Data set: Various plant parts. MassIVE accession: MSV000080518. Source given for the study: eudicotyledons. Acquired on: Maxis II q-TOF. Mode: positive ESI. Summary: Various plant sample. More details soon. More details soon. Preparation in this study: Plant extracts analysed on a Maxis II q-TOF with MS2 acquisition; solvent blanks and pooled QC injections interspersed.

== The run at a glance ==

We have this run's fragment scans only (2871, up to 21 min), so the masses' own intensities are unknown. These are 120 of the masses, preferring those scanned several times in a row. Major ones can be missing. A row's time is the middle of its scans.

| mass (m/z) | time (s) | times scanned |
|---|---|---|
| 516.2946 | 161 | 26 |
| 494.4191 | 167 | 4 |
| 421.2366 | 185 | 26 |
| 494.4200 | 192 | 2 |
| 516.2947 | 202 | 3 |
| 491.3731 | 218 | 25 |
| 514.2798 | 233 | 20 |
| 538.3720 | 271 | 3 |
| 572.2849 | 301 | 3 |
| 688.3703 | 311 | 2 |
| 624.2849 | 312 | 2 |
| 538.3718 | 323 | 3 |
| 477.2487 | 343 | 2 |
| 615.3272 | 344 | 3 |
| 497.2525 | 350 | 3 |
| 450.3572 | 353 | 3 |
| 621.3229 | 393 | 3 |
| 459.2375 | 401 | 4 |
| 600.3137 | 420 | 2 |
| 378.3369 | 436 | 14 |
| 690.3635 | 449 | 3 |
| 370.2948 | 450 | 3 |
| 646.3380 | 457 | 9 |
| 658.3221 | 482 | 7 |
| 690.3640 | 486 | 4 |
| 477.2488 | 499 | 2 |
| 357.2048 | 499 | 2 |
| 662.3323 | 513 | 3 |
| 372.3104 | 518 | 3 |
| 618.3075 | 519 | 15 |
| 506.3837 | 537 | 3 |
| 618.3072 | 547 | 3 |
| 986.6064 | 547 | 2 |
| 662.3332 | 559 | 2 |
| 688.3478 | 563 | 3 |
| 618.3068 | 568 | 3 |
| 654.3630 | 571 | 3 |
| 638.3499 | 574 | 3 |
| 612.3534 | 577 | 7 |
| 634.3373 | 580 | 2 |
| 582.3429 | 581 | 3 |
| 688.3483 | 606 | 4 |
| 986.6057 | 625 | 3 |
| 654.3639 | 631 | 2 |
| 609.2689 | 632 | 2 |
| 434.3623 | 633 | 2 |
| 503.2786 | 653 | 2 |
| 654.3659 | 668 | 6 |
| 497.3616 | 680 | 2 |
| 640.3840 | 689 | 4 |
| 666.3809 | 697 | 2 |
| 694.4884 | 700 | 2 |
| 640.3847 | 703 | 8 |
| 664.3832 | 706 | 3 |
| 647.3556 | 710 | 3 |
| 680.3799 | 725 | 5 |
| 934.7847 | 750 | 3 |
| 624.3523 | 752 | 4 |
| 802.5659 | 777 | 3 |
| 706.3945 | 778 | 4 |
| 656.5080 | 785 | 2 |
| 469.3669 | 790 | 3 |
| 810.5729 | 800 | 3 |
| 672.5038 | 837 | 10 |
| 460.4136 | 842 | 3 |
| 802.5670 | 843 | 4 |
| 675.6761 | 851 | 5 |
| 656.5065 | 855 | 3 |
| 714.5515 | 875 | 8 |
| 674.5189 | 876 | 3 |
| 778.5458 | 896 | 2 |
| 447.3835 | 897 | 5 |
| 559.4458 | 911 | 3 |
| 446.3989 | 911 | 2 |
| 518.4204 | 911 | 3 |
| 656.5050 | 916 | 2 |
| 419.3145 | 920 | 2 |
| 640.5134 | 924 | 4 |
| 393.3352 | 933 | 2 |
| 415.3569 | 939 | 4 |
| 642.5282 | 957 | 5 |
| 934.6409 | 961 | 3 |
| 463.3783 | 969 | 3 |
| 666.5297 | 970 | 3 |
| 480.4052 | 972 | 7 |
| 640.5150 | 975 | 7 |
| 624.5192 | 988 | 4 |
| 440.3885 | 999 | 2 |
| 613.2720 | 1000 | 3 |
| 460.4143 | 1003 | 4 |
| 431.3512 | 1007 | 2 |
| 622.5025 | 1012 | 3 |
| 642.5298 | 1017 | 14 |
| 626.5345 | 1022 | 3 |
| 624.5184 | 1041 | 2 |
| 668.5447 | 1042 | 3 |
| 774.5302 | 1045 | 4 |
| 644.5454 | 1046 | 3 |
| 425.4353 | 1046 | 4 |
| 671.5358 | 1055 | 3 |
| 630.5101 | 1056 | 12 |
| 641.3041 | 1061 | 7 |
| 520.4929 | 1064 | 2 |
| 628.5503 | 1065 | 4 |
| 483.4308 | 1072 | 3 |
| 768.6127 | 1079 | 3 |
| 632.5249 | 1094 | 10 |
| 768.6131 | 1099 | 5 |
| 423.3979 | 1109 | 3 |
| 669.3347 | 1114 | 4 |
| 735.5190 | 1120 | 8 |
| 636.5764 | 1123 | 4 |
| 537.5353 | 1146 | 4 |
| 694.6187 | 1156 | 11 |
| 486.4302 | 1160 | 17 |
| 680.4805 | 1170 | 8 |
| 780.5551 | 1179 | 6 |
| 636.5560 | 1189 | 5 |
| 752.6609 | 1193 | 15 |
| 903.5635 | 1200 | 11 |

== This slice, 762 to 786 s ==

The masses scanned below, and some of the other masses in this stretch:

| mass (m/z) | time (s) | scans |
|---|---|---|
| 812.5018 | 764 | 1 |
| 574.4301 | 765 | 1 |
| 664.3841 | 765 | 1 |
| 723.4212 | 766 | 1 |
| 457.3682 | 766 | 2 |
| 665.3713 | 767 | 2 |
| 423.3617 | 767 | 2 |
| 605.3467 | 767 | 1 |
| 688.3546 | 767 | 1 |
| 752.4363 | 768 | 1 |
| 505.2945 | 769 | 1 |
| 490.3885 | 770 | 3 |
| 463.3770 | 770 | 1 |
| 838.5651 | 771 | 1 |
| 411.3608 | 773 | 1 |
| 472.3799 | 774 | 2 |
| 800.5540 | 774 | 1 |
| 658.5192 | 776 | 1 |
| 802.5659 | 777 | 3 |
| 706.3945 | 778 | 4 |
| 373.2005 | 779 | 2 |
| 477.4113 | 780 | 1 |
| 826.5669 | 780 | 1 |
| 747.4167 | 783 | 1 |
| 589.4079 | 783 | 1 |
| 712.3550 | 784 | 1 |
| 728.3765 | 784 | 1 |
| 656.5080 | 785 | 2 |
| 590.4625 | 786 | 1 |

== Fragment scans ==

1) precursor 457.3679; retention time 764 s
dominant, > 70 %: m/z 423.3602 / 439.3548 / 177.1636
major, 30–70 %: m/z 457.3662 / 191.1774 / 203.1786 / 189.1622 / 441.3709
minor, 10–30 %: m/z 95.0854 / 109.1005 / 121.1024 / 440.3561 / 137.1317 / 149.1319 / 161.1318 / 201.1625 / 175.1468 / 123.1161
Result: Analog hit: a known compound | C=C(C)C1CCC2(COC(C)=O)CCC3(C)C(CCC4C5(C)CCC(=O)C(C)(C)C5CCC43C)C12 | [M+H]+ | delta -26.0157 | -C2H2. That gives C30H48O3 ([M+H]+). Likely change: C2H2 fewer. Treat the relationship as a lead only.
Peak formulas, by exact mass:
457.3662: precursor
439.3548: C30H47O2+ loss of H2O
203.1786: C15H23+
201.1625: C15H21+
189.1622: C14H21+
177.1636: C13H21+
175.1468: C13H19+
161.1318: C12H17+
149.1319: C11H17+
137.1317: C10H17+
123.1161: C9H15+
109.1005: C8H13+
95.0854: C7H11+

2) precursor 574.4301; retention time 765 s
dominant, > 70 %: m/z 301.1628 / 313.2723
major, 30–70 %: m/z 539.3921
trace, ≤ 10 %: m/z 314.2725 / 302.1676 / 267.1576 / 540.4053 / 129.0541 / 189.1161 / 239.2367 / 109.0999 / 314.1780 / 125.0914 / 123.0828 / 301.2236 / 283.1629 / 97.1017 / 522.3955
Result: Best ion formula, uncertain: C31H60NO8+.
Peak formulas, by exact mass:
539.3921: C31H55O7+ loss of H2O + NH3
313.2723: C19H37O3+
301.1628: C15H25O6+
267.1576: C15H23O4+
239.2367: C16H31O+
129.0541: C6H9O3+

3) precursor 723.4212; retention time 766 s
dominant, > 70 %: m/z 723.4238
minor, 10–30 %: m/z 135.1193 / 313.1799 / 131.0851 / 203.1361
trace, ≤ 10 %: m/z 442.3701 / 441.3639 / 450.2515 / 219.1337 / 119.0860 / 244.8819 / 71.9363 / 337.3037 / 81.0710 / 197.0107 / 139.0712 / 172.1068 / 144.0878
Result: Best ion formula, uncertain: C41H59N2O9+. This ion alone may not settle the call.

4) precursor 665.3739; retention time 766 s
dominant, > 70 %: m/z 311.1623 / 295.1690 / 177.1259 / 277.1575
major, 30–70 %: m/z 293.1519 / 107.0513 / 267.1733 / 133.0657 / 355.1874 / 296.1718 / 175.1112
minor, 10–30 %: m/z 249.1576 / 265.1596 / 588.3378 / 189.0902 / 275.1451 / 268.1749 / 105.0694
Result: By mass alone: 105.0694 C8H9+. No confident formula. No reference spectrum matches.

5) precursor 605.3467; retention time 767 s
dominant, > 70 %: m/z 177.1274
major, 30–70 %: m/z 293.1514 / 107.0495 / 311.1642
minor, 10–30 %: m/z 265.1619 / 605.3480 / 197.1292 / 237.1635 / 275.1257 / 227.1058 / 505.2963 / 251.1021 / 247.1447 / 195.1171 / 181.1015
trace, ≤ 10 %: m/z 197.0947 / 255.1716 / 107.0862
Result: Best ion formula, uncertain: C37H49O7+. Estimated probability 0.64.
Peak formulas, by exact mass:
605.3480: precursor
505.2963: C32H41O5+
311.1642: C20H23O3+
293.1514: C20H21O2+
275.1257: C16H19O4+
265.1619: C12H25O6+
237.1635: C18H21+
227.1058: C15H15O2+
197.0947: C14H13O+
195.1171: C15H15+
181.1015: C14H13+
177.1274: C12H17O+
107.0862: C8H11+
107.0495: C7H7O+

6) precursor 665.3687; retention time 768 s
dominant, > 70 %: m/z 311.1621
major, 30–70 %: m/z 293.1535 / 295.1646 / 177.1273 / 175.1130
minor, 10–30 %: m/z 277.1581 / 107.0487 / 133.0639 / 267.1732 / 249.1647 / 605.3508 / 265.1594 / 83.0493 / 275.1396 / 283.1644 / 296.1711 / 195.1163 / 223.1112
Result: Best ion formula, uncertain: C39H53O9+. This ion alone may not settle the call. Estimated probability 0.70.
Peak formulas, by exact mass:
311.1621: C20H23O3+
293.1535: C20H21O2+
277.1581: C20H21O+
267.1732: C19H23O+
265.1594: C19H21O+
223.1112: C16H15O+
195.1163: C15H15+
177.1273: C12H17O+
133.0639: C9H9O+
107.0487: C7H7O+
83.0493: C5H7O+

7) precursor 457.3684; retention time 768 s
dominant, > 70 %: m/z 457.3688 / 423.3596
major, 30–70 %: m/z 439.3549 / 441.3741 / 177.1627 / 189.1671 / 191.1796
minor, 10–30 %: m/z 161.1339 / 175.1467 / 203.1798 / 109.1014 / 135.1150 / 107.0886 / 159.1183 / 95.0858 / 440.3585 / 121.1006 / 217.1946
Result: Composition C30H49O3+; not identified further.

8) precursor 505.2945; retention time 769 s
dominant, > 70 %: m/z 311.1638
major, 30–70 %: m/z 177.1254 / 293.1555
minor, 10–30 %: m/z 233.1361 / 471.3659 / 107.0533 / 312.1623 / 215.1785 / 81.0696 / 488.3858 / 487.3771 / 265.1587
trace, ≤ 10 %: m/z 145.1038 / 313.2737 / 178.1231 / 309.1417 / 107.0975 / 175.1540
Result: By mass alone: 81.0696 C6H9+. No confident formula. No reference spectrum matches.

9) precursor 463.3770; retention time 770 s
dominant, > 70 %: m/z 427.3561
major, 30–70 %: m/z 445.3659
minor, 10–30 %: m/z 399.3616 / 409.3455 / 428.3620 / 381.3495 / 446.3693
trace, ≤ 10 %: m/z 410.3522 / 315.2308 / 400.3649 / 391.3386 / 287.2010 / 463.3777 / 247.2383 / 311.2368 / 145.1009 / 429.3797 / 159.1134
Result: Ion C29H51O4+, likely [M+H]+ of C29H50O4; structure open. Estimated probability 0.96.
Peak formulas, by exact mass:
463.3777: precursor
445.3659: C29H49O3+ loss of H2O
427.3561: C29H47O2+ loss of 2 H2O
409.3455: C29H45O+ loss of 3 H2O
399.3616: C28H47O+ loss of CH2O2 + H2O
381.3495: C28H45+

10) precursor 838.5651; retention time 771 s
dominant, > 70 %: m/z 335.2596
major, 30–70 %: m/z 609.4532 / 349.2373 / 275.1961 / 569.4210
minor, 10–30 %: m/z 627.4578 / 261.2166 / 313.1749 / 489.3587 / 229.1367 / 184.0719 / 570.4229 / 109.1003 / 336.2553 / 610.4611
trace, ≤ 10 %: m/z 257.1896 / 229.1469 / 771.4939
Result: By mass alone: 109.1003 C8H13+. No confident formula. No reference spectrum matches.

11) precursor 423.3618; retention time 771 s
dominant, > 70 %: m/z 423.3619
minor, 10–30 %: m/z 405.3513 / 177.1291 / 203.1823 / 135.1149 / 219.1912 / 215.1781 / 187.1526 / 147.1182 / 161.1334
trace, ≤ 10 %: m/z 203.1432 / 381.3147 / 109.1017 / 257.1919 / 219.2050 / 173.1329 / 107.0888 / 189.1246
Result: Composition C30H47O+; not identified further.

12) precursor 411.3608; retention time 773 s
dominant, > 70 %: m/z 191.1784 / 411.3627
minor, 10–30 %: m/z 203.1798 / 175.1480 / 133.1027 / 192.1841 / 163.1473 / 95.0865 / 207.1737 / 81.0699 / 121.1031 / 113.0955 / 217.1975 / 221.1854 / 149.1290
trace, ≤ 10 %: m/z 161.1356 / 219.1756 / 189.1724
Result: Best ion formula, uncertain: C29H47O+. May be an in-source fragment. Estimated probability 0.56.
Peak formulas, by exact mass:
411.3627: precursor
207.1737: C14H23O+
203.1798: C15H23+
191.1784: C14H23+
175.1480: C13H19+
163.1473: C12H19+
113.0955: C7H13O+
81.0699: C6H9+

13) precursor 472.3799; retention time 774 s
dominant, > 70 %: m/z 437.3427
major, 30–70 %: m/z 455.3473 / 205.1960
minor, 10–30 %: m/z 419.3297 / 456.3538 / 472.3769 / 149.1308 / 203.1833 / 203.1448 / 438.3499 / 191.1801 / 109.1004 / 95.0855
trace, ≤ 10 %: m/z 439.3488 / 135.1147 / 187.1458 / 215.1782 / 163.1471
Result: Composition C30H50NO3+; not identified further. A better scan would help confirm this.

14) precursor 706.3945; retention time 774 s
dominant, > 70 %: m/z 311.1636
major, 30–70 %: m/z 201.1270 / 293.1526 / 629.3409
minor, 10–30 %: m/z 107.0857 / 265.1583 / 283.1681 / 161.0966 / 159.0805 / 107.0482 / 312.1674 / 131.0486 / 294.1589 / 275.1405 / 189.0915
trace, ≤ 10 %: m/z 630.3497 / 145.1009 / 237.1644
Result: By mass alone: 145.1009 C11H13+, 107.0857 C8H11+. Tentative formulas, best first: C41H56NO9+, score 0.12. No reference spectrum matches.

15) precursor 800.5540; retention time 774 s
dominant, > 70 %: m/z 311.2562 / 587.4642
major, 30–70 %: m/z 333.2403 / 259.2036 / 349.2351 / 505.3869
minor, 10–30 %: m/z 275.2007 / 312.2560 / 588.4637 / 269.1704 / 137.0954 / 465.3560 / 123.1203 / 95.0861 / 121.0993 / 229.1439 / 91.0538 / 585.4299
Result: By mass alone: 95.0861 C7H11+, 91.0538 C7H7+. No confident formula. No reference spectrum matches.

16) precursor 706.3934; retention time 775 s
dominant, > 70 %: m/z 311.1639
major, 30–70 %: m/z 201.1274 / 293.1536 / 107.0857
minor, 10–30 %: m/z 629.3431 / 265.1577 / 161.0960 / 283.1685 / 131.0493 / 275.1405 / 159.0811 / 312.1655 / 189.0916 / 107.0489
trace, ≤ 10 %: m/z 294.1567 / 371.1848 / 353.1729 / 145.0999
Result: By mass alone: 145.0999 C11H13+, 107.0857 C8H11+. Tentative formulas, best first: C41H56NO9+, score 0.19. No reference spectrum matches.

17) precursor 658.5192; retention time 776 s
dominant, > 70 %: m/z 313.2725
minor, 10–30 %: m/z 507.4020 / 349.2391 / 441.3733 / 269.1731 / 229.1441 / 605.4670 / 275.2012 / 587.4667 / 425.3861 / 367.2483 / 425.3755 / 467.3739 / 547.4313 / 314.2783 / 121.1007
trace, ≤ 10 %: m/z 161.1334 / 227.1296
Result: No confident formula. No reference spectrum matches.

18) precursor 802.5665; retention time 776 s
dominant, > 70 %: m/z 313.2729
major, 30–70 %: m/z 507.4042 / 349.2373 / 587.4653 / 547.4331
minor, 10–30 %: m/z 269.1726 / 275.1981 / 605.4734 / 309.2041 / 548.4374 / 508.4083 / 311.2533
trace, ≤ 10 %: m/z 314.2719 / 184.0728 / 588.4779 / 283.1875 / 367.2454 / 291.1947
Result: Best ion formula, uncertain: C43H80NO12+. Estimated probability 0.56.
Peak formulas, by exact mass:
605.4734: C37H65O6+
588.4779: C33H66NO7+
547.4331: C34H59O5+
507.4042: C31H55O5+
367.2454: C21H35O5+
349.2373: C21H33O4+
313.2729: C19H37O3+
309.2041: C18H29O4+
291.1947: C18H27O3+
275.1981: C18H27O2+
269.1726: C15H25O4+

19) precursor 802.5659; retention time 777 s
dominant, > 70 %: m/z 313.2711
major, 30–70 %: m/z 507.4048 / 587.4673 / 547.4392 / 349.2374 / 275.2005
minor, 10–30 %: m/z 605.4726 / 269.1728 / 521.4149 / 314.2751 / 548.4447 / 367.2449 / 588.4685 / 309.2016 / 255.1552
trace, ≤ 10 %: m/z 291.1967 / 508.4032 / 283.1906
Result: Best ion formula, uncertain: C43H80NO12+. Estimated probability 0.56.
Peak formulas, by exact mass:
605.4726: C37H65O6+
521.4149: C32H57O5+
507.4048: C31H55O5+
367.2449: C21H35O5+
349.2374: C21H33O4+
313.2711: C19H37O3+
283.1906: C16H27O4+
275.2005: C18H27O2+
269.1728: C15H25O4+

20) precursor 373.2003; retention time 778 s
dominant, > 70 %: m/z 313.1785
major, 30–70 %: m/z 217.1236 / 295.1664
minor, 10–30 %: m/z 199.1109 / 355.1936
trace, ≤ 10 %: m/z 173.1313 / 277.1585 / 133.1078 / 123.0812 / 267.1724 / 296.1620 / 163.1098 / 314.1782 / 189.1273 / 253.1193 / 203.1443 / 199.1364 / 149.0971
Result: Ion C22H29O5+, likely [M+H]+ of C22H28O5; structure open. Estimated probability 0.80.
Peak formulas, by exact mass:
313.1785: C20H25O3+ loss of C2H4O2
295.1664: C20H23O2+ loss of C2H6O3
277.1585: C20H21O+
267.1724: C19H23O+
199.1109: C14H15O+
189.1273: C13H17O+
173.1313: C13H17+

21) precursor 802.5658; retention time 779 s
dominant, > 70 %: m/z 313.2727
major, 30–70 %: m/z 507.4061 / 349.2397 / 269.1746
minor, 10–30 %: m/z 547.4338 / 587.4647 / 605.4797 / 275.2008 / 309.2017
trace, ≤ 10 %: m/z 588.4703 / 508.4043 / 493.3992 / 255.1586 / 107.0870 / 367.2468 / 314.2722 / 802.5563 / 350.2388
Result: Best ion formula, uncertain: C43H80NO12+. Estimated probability 0.56.
Peak formulas, by exact mass:
802.5563: precursor
605.4797: C40H63NO3+•
547.4338: C34H59O5+
367.2468: C21H35O5+
349.2397: C24H31NO+•
313.2727: C19H37O3+
275.2008: C18H27O2+
269.1746: C15H25O4+
255.1586: C14H23O4+

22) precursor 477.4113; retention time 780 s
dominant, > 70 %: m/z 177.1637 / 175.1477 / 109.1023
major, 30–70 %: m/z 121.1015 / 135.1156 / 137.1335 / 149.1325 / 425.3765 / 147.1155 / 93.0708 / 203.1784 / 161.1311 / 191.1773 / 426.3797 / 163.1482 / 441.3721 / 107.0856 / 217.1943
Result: Ion C30H54NO3+, likely [M+NH4]+ of C30H50O3; structure open. What was isolated is the M+1 isotope of that ion. Estimated probability 0.77.

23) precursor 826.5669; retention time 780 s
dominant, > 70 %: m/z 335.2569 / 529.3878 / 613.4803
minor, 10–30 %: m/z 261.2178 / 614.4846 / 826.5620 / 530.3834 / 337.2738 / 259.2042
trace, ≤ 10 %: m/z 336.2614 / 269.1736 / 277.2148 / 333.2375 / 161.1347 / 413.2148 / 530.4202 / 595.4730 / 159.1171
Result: By mass alone: 159.1171 C12H15+. No confident formula. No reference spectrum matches.

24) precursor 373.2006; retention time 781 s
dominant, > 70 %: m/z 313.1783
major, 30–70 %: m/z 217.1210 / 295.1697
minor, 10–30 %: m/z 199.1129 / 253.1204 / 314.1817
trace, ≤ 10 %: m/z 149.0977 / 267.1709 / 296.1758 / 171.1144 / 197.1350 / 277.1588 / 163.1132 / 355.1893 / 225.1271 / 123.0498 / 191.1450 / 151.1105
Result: Ion C22H29O5+, likely [M+H]+ of C22H28O5; structure open. Estimated probability 0.81.
Peak formulas, by exact mass:
355.1893: C22H27O4+ loss of H2O
313.1783: C20H25O3+ loss of C2H4O2
295.1697: C20H23O2+ loss of C2H6O3
277.1588: C20H21O+
253.1204: C17H17O2+
225.1271: C16H17O+
217.1210: C14H17O2+
151.1105: C10H15O+

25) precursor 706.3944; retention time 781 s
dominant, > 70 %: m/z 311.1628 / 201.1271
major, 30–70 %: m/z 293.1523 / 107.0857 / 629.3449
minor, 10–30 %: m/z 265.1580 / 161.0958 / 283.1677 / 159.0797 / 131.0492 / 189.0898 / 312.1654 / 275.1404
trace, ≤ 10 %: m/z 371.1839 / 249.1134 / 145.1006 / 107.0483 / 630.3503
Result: By mass alone: 145.1006 C11H13+, 107.0857 C8H11+. Tentative formulas, best first: C41H56NO9+, score 0.10. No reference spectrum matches.

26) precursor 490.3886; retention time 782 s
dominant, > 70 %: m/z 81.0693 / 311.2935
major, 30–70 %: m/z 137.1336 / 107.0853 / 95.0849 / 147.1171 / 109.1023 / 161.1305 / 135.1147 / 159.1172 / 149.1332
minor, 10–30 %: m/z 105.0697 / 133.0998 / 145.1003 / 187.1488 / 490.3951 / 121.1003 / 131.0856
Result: Best ion formula, uncertain: C30H52NO4+. Estimated probability 0.81.
Peak formulas, by exact mass:
311.2935: C20H39O2+
159.1172: C12H15+
147.1171: C11H15+
145.1003: C11H13+
131.0856: C10H11+
107.0853: C8H11+
105.0697: C8H9+
95.0849: C7H11+
81.0693: C6H9+

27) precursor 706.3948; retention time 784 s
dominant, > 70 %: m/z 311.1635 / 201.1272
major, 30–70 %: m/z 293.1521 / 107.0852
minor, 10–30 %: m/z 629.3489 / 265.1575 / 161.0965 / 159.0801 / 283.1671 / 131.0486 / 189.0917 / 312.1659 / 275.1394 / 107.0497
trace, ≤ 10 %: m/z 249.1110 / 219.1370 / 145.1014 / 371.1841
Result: By mass alone: 145.1014 C11H13+, 107.0852 C8H11+, 107.0497 C7H7O+. Tentative formulas, best first: C41H56NO9+, score 0.19. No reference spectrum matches.

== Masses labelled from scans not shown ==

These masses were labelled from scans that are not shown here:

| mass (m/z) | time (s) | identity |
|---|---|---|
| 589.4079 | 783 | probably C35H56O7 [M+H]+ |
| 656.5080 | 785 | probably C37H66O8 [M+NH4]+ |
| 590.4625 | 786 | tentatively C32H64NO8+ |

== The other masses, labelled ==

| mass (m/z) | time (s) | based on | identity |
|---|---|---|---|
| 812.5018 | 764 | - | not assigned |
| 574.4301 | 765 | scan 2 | tentatively C31H60NO8+ |
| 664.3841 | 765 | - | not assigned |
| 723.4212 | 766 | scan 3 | tentatively C41H59N2O9+ |
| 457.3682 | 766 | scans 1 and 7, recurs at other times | probably C30H48O3 [M+H]+ (perhaps background, or a peak's tail) |
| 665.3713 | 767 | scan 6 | tentatively C39H53O9+ |
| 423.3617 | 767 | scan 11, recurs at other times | probably C30H47O+ (perhaps background, or a peak's tail) |
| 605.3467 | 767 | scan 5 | tentatively C37H49O7+ |
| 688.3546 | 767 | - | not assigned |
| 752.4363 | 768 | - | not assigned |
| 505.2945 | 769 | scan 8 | not assigned |
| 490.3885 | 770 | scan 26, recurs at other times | tentatively C30H52NO4+ (perhaps background, or a peak's tail) |
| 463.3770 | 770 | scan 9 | probably C29H50O4 [M+H]+ |
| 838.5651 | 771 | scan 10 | not assigned |
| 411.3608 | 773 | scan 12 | tentatively C29H47O+ |
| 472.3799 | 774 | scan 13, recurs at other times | probably C30H50NO3+ (perhaps background, or a peak's tail) |
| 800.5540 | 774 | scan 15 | not assigned |
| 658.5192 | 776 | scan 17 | not assigned |
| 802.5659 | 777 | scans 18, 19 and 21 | tentatively C43H80NO12+ |
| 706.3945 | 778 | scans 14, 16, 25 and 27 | not assigned |
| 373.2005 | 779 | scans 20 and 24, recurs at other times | probably C22H28O5 [M+H]+ (perhaps background, or a peak's tail) |
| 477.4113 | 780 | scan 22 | perhaps an isotope peak of C30H54NO3+ |
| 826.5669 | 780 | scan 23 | not assigned |
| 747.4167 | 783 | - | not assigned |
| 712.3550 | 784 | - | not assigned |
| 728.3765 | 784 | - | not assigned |